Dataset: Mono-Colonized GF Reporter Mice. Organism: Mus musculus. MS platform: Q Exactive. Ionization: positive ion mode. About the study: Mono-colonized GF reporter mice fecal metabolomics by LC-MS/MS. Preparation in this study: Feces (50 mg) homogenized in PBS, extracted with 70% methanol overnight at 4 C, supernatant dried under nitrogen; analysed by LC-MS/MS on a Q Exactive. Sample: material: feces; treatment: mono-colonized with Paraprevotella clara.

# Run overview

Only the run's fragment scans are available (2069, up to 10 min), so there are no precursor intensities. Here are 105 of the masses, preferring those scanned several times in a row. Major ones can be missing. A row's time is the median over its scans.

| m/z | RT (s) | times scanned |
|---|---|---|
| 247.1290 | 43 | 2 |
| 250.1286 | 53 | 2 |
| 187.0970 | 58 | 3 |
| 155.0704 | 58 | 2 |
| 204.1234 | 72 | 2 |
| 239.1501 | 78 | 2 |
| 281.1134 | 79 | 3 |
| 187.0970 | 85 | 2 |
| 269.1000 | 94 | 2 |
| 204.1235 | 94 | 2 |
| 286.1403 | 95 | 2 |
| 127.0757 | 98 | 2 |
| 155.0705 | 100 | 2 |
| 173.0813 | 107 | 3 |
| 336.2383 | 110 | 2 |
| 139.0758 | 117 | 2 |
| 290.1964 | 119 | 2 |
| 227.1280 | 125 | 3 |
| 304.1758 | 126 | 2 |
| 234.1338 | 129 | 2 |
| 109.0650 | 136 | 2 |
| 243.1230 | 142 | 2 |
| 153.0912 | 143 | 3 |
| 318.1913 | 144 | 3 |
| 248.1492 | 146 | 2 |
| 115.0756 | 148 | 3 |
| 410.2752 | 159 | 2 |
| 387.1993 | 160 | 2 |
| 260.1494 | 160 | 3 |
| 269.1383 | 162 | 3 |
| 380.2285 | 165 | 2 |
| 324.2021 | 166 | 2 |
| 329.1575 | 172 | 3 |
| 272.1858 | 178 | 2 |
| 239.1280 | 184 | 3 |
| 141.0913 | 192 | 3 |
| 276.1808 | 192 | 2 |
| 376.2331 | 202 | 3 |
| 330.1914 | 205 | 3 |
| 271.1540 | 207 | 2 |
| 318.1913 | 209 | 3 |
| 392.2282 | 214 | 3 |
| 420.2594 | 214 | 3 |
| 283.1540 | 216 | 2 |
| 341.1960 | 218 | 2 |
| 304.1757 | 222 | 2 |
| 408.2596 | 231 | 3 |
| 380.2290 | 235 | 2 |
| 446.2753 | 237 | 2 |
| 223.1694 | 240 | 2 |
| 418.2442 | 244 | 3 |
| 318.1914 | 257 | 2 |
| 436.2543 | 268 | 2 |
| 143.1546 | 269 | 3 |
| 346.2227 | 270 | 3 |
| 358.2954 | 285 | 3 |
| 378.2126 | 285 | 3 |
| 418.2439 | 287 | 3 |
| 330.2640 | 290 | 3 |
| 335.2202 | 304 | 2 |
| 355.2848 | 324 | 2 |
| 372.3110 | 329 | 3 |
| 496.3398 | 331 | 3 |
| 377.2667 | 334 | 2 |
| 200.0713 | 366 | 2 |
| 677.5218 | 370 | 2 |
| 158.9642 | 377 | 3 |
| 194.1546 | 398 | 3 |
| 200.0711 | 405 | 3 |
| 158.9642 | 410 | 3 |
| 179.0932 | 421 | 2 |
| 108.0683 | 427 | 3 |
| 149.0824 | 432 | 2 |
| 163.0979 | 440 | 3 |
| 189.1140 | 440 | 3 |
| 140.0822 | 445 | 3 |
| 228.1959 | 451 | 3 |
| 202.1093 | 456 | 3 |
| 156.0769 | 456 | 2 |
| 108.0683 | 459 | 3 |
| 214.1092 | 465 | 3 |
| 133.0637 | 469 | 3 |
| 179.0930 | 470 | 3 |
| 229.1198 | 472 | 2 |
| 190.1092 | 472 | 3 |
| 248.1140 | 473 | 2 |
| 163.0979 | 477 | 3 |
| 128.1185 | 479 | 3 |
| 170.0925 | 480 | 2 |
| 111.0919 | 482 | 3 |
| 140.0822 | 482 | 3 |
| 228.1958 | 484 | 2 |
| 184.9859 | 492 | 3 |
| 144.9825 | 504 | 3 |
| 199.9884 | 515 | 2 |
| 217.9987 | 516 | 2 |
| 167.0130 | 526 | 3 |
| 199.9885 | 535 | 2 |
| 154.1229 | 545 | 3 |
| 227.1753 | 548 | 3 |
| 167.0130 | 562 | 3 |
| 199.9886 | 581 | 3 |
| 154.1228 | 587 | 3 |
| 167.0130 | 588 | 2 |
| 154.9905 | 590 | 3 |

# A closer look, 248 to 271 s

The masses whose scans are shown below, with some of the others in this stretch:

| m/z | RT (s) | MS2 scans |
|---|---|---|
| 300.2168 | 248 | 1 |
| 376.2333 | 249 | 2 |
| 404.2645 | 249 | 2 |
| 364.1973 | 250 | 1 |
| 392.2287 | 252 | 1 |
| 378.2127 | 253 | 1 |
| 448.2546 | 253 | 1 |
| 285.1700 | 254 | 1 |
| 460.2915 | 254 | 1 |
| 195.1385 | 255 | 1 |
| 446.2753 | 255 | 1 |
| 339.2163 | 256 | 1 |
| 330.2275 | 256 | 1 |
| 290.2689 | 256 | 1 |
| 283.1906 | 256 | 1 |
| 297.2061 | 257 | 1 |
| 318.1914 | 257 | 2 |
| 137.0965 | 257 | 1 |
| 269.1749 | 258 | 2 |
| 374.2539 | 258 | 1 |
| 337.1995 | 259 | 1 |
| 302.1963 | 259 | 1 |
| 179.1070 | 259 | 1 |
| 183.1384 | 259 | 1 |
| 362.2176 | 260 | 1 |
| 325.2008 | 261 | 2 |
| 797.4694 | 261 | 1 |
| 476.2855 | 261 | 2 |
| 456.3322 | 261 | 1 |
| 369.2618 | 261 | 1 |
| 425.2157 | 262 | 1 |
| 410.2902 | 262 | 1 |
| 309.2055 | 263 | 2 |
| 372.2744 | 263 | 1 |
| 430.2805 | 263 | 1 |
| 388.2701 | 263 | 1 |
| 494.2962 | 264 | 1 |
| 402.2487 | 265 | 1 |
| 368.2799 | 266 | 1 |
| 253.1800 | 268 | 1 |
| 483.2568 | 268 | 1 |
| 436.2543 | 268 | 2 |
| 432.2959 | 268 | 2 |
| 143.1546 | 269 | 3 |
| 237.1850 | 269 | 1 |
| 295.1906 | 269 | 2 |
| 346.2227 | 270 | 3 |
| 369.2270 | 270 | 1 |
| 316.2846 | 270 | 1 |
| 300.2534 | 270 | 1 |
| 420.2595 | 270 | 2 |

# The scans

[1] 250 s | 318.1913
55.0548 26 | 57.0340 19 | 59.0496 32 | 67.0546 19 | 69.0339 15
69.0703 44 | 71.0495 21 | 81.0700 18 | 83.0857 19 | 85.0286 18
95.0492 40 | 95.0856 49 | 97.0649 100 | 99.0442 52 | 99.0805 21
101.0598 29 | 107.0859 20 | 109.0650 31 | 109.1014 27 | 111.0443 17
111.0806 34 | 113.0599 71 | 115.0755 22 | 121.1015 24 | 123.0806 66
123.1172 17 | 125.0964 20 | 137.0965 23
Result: The ion is C15H28NO6+. Confidence 0.96.

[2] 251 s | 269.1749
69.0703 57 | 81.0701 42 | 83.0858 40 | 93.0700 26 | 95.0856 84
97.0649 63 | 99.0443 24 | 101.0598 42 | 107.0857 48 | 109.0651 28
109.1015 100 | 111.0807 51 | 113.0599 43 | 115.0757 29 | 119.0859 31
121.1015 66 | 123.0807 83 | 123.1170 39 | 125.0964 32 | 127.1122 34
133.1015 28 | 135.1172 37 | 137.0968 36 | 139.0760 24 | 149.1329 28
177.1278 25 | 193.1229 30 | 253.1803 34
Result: The ion is C15H25O4+. Confidence 1.00.

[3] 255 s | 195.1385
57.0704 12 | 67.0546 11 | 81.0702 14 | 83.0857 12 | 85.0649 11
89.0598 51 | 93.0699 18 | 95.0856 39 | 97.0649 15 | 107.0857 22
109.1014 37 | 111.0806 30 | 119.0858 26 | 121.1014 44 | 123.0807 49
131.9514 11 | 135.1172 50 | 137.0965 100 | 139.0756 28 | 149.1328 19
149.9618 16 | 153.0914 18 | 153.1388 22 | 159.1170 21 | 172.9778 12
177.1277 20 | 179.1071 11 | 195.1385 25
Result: Assigned product ions: 135.1172 C10H15+, 95.0856 C7H11+. The ion is C12H19O2+. Confidence 1.00.

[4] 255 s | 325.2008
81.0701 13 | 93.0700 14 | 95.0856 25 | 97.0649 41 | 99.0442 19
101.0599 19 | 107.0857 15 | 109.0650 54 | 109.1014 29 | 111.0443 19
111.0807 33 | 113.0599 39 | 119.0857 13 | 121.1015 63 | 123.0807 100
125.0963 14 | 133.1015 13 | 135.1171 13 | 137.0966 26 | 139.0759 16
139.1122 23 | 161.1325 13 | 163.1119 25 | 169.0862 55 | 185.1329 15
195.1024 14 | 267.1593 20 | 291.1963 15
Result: Assigned product ions: 169.0862 C9H13O3+, 109.0650 C7H9O+. The ion is C18H29O5+. Confidence 0.99.

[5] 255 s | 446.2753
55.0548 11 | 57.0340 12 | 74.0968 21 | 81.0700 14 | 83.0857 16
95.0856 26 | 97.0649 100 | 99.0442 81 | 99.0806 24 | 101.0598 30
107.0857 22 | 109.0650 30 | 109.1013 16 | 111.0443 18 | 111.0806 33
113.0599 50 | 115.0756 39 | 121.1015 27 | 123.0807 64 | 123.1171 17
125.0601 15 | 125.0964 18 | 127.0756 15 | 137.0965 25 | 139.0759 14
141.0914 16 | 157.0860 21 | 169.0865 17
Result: The ion is C22H40NO8+. Confidence 0.99.

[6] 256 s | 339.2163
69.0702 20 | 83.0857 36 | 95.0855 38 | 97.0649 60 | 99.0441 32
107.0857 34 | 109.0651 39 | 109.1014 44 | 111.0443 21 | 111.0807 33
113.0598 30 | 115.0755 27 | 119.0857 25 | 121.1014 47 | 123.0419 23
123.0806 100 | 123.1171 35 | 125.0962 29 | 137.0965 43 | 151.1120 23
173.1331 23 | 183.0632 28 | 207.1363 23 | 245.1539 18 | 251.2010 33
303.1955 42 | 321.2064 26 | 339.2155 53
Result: Assigned product ions: 303.1955 C19H27O3+, 109.1014 C8H13+, 97.0649 C6H9O+. The ion is C19H31O5+. Confidence 0.99.

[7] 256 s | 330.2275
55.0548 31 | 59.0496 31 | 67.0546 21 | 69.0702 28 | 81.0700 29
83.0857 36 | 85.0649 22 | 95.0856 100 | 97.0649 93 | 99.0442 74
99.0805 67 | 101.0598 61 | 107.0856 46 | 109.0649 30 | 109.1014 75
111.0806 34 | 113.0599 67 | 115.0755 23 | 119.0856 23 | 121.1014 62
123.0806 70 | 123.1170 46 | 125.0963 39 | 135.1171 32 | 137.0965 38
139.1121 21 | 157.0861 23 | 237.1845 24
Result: Assigned product ions: 109.1014 C8H13+, 99.0442 C5H7O2+, 97.0649 C6H9O+, 95.0856 C7H11+. The ion is C17H32NO5+. Confidence 0.99.

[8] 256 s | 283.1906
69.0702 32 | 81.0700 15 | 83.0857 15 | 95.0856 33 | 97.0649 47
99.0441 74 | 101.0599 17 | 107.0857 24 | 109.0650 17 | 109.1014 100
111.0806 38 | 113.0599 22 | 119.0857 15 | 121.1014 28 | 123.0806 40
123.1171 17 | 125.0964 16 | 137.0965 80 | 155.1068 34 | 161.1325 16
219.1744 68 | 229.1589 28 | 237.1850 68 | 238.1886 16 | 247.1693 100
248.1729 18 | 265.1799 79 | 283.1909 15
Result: Fragments: 247.1693 C16H23O2+, 109.1014 C8H13+. The ion is C16H27O4+. Confidence 0.96.

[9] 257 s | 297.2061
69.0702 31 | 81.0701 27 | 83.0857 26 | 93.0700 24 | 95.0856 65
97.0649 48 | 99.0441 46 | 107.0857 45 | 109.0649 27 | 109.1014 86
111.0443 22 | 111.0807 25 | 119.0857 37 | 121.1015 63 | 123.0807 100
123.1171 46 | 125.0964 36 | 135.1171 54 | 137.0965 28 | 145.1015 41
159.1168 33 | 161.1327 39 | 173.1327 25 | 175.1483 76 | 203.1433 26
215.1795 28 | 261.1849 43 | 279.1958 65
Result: Fragments: 279.1958 C17H27O3+, 175.1483 C13H19+, 135.1171 C10H15+, 109.1014 C8H13+, 97.0649 C6H9O+, 95.0856 C7H11+. The ion is C17H29O4+. Confidence 0.97.

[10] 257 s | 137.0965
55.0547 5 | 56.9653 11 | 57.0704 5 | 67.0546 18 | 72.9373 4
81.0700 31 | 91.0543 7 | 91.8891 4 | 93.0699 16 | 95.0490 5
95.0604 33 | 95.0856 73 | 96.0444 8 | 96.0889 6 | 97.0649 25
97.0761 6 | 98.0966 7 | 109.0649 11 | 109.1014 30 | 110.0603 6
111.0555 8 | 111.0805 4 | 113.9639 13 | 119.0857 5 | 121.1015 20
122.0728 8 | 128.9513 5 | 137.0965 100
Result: Fragment formulas: 109.1014 C8H13+, 95.0856 C7H11+, 81.0700 C6H9+. The ion is C9H13O+. Confidence 1.00.

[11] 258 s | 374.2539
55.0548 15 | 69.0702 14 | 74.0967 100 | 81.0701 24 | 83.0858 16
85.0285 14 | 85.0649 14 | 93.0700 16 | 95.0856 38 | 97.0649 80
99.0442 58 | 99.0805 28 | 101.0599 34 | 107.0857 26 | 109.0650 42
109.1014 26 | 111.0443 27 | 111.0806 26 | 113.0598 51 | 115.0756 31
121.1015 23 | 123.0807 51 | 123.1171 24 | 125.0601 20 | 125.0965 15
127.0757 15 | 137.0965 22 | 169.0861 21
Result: The ion is C19H36NO6+. Confidence 0.93.

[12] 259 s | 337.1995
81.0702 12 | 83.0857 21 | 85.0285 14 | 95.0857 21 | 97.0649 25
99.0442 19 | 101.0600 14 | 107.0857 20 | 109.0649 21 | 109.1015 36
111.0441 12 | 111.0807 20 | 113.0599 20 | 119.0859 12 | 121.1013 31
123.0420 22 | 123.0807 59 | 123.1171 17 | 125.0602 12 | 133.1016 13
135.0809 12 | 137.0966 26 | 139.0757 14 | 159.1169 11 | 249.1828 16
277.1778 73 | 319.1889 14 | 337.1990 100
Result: The ion is C17H30NaO5+. This ion alone may not settle the call. Confidence 0.93.

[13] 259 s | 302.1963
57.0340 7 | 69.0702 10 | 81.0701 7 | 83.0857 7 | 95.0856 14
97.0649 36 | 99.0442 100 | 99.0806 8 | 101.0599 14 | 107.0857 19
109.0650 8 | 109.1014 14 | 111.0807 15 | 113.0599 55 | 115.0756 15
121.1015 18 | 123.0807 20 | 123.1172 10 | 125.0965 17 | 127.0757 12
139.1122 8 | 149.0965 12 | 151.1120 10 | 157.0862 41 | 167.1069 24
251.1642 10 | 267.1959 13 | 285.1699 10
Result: The ion is C15H28NO5+. Confidence 0.97.

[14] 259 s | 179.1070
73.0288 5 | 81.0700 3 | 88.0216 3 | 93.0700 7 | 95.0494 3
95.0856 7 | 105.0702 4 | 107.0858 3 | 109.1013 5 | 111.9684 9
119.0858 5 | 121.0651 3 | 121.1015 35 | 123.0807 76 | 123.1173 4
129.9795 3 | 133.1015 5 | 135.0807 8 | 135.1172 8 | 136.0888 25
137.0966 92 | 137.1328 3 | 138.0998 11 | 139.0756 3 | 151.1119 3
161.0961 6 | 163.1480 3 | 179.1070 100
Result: Fragment formulas: 161.0961 C11H13O+, 135.1172 C10H15+, 135.0807 C9H11O+, 119.0858 C9H11+, 95.0856 C7H11+, 93.0700 C7H9+. The ion is C11H15O2+. Confidence 1.00.

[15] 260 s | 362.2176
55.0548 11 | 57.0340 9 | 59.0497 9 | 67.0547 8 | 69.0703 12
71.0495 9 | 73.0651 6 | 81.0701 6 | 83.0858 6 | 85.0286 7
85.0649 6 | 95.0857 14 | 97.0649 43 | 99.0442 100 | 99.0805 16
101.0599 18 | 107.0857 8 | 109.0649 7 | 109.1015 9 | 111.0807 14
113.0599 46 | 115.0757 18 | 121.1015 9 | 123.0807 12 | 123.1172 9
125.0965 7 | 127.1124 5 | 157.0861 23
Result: The ion is C17H32NO7+. Confidence 0.98.

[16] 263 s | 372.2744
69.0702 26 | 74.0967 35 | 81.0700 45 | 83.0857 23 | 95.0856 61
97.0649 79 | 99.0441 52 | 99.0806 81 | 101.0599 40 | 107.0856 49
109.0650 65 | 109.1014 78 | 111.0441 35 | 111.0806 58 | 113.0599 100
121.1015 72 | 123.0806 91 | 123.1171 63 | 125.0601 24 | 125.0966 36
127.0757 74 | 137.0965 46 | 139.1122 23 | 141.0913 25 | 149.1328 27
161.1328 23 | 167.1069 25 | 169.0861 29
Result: The ion is C20H38NO5+. Confidence 1.00.

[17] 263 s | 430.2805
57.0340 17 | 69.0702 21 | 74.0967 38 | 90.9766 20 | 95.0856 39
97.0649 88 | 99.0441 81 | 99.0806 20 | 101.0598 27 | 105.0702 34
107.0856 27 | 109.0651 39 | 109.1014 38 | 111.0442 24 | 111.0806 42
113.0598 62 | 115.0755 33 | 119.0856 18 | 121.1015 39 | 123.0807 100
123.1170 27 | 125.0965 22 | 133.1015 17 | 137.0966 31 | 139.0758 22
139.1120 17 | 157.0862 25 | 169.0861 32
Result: Best ion formula, uncertain: C22H40NO7+. Confidence 0.80.

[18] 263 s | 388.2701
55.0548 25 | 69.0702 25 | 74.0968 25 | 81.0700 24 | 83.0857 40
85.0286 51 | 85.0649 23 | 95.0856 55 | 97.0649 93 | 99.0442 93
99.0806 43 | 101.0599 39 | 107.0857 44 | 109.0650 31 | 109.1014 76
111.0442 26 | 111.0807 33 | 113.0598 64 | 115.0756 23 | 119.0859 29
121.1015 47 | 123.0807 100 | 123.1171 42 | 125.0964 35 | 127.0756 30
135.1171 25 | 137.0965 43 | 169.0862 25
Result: The ion is C20H38NO6+. Confidence 0.93.

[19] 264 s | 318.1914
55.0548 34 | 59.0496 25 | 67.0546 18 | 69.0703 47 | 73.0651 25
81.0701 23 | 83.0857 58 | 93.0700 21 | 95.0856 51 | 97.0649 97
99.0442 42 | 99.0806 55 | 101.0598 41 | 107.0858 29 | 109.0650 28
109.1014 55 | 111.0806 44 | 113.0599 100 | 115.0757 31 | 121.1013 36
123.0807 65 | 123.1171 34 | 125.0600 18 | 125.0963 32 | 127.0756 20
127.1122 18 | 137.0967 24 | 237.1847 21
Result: The ion is C15H28NO6+. Confidence 0.96.

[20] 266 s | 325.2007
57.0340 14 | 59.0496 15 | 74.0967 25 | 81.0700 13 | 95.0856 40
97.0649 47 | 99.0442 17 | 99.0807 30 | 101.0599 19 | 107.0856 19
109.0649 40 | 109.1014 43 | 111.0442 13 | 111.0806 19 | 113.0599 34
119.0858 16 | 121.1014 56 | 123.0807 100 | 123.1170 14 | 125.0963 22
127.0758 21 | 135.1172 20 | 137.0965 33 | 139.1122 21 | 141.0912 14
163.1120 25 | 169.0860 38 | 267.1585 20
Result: Fragments: 109.1014 C8H13+, 109.0649 C7H9O+, 97.0649 C6H9O+, 95.0856 C7H11+. The ion is C18H29O5+. Confidence 0.99.

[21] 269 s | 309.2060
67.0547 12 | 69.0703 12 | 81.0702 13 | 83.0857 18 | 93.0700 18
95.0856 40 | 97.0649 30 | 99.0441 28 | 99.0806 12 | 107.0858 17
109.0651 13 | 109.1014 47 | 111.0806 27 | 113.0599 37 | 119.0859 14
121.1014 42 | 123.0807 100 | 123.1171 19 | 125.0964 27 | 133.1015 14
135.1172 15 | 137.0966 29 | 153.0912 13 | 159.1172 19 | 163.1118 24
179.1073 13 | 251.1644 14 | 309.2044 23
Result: The ion is C18H29O4+. Confidence 0.98.

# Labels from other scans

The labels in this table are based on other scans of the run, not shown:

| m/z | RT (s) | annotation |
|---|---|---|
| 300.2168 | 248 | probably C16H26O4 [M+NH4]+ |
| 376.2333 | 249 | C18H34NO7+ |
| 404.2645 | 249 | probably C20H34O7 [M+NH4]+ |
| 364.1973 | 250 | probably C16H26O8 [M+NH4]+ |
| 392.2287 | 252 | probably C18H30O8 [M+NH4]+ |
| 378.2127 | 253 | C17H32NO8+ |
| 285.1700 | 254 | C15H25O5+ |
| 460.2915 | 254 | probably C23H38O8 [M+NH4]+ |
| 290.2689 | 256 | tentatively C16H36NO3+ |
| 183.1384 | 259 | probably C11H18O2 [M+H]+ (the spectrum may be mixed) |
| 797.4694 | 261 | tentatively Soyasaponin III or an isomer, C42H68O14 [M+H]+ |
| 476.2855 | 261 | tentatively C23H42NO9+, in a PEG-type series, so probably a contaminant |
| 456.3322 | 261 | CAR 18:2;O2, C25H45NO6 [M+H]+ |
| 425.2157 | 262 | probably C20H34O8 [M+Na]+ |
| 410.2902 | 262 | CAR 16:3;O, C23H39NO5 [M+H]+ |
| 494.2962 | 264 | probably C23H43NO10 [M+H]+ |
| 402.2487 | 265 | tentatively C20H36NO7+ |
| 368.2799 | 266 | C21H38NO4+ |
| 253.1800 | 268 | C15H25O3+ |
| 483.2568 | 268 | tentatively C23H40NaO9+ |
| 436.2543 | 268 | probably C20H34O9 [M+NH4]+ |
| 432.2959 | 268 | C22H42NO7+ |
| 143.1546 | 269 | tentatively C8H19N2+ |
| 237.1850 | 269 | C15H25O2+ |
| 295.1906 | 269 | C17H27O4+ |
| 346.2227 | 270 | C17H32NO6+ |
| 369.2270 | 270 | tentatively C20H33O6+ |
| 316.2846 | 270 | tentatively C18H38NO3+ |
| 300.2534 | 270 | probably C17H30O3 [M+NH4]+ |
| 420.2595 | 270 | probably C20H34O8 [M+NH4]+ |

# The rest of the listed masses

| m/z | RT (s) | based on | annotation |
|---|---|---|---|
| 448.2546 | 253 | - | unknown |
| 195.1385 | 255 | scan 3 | C12H19O2+ |
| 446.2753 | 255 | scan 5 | C22H40NO8+ |
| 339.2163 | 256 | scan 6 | C19H31O5+ |
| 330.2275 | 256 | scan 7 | C17H32NO5+ |
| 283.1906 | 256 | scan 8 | C16H27O4+ |
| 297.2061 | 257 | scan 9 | C17H29O4+ |
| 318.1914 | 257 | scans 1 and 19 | C15H28NO6+ |
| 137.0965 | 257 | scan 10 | C9H13O+ |
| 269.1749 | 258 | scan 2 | C15H25O4+ |
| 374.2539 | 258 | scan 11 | C19H36NO6+ |
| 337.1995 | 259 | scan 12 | probably C17H30NaO5+ |
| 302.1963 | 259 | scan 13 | C15H28NO5+ |
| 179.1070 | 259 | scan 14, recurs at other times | C11H15O2+ (perhaps background, or a peak's tail) |
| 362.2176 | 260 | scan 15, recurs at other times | C17H32NO7+ (perhaps background, or a peak's tail) |
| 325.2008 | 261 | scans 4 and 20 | C18H29O5+ |
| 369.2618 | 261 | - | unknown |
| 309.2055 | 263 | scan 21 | C18H29O4+ |
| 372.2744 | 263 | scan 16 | C20H38NO5+ |
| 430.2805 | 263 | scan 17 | tentatively C22H40NO7+ |
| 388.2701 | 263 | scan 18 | C20H38NO6+ |